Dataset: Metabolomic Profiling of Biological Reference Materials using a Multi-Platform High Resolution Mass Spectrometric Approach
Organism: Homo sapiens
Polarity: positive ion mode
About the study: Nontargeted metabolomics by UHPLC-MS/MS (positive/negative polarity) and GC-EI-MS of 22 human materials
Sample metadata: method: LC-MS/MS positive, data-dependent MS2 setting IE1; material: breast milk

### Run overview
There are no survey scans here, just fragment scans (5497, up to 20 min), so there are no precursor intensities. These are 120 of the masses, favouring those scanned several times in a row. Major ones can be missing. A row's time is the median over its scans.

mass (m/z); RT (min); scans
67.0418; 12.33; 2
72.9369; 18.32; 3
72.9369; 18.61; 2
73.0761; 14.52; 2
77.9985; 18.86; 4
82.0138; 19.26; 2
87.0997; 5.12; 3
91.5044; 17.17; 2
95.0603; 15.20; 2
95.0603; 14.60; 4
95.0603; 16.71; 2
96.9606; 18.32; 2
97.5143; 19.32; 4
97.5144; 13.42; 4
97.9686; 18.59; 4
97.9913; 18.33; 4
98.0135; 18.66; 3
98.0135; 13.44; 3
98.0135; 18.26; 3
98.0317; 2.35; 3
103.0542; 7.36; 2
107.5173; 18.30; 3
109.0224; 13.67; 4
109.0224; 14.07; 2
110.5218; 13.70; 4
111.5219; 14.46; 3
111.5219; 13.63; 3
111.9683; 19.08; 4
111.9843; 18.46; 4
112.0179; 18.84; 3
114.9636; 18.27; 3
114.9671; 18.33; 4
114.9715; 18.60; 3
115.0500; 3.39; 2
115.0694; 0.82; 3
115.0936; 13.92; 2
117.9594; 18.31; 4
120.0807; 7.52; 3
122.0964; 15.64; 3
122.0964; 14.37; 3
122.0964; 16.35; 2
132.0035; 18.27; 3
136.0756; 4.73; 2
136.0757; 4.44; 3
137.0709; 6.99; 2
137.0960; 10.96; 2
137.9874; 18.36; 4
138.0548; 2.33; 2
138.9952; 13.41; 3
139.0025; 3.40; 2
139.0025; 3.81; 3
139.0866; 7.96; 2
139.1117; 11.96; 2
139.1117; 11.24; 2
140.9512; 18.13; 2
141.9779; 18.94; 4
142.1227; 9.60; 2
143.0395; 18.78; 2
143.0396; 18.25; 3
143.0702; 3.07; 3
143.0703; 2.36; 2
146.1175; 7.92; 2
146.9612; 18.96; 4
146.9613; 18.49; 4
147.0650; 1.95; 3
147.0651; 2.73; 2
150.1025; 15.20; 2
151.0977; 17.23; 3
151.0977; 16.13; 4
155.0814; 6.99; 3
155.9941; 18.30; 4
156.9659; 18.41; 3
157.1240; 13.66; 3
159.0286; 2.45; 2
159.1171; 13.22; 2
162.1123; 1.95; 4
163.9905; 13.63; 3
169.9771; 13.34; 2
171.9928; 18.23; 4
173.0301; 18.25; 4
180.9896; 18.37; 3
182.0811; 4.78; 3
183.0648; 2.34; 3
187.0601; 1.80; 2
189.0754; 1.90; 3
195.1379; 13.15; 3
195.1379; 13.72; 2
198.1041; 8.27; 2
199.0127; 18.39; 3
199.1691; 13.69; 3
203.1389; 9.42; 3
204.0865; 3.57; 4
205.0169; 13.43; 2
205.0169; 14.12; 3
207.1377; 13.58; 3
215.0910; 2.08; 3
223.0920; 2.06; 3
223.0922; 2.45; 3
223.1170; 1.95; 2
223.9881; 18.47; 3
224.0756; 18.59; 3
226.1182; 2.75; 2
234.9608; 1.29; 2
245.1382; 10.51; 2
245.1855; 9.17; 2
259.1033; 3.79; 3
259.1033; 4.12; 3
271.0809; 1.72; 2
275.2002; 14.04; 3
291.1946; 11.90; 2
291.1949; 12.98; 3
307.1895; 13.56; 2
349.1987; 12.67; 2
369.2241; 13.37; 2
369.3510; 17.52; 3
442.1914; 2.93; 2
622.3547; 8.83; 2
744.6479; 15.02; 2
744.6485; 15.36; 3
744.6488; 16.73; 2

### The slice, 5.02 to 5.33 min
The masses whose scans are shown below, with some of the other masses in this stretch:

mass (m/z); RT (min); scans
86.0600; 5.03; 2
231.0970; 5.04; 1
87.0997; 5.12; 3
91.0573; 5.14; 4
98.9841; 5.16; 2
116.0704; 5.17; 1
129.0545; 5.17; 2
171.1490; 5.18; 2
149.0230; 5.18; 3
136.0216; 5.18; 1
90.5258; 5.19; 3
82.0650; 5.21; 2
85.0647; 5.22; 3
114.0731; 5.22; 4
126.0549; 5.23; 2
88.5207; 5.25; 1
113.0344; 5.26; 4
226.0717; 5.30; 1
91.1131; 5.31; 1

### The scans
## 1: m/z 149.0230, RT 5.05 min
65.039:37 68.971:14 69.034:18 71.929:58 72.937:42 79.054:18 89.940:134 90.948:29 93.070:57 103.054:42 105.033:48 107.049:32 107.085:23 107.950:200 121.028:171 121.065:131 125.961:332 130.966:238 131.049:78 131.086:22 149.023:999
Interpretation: Likely inorganic or metal-containing ion. Confidence 0.80.

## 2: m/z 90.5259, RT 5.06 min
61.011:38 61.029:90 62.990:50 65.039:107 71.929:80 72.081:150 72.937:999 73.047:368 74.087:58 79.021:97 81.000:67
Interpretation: Not annotated.

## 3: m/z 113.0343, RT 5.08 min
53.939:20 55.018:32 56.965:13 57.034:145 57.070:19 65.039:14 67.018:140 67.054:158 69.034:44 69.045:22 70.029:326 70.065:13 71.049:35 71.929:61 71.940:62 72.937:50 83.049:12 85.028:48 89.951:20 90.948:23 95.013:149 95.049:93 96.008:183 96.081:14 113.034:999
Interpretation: Likely Uracil, O=c1cc[nH]c(=O)[nH]1 (C4H4N2O2, [M+H]+).

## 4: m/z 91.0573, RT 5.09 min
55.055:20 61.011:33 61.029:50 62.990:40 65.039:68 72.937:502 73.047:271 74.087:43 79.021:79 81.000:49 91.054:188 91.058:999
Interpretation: Precursor loses H2O to 73.047.

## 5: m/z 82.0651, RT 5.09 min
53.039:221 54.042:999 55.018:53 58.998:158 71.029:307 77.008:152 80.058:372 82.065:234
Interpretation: Low-mass fragments fit 53.039 C4H5+.

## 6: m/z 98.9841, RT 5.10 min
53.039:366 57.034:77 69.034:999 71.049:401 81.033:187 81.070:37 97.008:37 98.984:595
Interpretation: Not annotated.

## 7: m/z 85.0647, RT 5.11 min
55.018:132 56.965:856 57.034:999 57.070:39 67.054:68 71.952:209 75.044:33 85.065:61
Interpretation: Likely formula C5H8O ([M+H]+, ion C5H9O+). Confidence 0.74.
Peaks: 55.018 C3H3O+ (C2H6 lost); 57.034 C3H5O+ (C2H4 lost); 67.054 C5H7+ (H2O lost); 85.065 C5H9O+ (precursor)
Candidates for C5H8O [M+H]+, with the chance of each: Ethyl vinyl ketone, C=CC(=O)CC 19%; 4-pentenal, C=CCCC=O 4%; pent-3-en-2-one, CC=CC(C)=O 4%; none of these 73%

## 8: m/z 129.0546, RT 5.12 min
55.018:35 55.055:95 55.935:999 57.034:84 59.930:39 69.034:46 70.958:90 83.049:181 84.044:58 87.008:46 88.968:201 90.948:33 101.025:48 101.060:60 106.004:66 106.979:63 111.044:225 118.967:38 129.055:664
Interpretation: Best ion formula, uncertain: C6H9O3+.

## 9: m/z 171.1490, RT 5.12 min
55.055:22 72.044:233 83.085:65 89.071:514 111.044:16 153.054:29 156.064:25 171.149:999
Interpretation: Likely formula C9H18N2O ([M+H]+, ion C9H19N2O+). Confidence 0.89.
Peaks: 55.055 C4H7+ (C5H12N2O lost); 72.044 C3H6NO+ (C6H13N lost); 83.085 C6H11+ (C3H8N2O lost); 89.071 C3H9N2O+ (C6H10 lost); 171.149 C9H19N2O+ (precursor)
Candidates for C9H18N2O [M+H]+, with the chance of each: 3-Cyclohexyl-1,1-dimethylurea, CN(C)C(=O)NC1CCCCC1 28%; none of these 72%

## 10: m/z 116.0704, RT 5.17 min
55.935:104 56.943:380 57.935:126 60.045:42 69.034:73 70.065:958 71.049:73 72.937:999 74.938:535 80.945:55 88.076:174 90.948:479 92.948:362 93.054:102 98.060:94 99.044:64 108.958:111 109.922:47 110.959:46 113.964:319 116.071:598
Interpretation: Likely Proline, O=C(O)C1CCCN1 (C5H9NO2, [M+H]+). Much of the strong signal is not assigned to this ion.

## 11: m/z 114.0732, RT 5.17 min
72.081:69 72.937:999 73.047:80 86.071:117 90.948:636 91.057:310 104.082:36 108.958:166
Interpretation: Not annotated.

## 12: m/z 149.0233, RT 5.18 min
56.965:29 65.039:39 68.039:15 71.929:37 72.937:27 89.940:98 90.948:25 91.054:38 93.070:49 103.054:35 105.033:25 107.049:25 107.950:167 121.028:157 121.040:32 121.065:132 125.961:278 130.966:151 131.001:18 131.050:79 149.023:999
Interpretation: Likely inorganic or metal-containing ion. Confidence 0.80.

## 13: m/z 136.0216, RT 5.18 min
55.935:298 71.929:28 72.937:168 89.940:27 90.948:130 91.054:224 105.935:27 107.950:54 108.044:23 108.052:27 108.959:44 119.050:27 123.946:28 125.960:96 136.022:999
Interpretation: Likely inorganic or metal-containing ion. Confidence 0.80.

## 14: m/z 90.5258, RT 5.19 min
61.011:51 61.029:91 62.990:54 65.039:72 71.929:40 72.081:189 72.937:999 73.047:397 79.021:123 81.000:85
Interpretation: Unknown.

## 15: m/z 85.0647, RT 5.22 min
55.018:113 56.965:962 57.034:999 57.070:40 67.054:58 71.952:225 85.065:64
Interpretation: Likely formula C5H8O ([M+H]+, ion C5H9O+).

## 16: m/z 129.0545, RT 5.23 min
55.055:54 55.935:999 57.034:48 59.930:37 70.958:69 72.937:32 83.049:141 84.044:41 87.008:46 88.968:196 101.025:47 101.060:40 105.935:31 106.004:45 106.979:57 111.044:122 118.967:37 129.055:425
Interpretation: Best ion formula, uncertain: C6H9O3+.

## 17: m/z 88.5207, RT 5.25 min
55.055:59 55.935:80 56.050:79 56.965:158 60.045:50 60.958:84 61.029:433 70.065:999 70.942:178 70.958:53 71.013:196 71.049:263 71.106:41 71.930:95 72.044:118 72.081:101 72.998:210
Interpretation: No confident match or formula.

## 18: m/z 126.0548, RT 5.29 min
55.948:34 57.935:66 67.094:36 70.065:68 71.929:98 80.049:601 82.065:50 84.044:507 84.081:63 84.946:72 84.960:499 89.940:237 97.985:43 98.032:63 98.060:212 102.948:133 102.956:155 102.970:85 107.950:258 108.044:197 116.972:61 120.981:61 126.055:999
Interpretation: Ion formula C6H8NO2+; adduct and structure open.

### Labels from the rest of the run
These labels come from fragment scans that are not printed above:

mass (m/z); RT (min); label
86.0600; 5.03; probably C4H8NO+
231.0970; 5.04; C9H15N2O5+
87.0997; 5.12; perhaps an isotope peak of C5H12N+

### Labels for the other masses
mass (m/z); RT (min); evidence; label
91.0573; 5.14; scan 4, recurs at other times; unlabelled (perhaps background, or a peak's tail)
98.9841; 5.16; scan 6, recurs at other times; unlabelled (perhaps background, or a peak's tail)
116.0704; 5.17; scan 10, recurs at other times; likely Proline, C5H9NO2 [M+H]+ (the spectrum may be mixed) (perhaps background, or a peak's tail)
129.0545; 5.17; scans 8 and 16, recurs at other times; tentatively C6H9O3+ (perhaps background, or a peak's tail)
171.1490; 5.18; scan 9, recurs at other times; probably C9H18N2O [M+H]+ (perhaps background, or a peak's tail)
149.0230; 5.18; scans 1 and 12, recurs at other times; probably an inorganic or metal-containing ion (perhaps background, or a peak's tail)
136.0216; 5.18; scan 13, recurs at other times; probably an inorganic or metal-containing ion (perhaps background, or a peak's tail)
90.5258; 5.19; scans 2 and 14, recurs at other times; unlabelled (perhaps background, or a peak's tail)
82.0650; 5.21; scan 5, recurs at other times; unlabelled (perhaps background, or a peak's tail)
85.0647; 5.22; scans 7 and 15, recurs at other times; probably C5H8O [M+H]+ (perhaps background, or a peak's tail)
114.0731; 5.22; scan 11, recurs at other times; unlabelled (perhaps background, or a peak's tail)
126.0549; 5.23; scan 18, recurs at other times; probably C6H8NO2+ (perhaps background, or a peak's tail)
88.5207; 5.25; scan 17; unlabelled
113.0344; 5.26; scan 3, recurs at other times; likely Uracil, C4H4N2O2 [M+H]+ (perhaps background, or a peak's tail)
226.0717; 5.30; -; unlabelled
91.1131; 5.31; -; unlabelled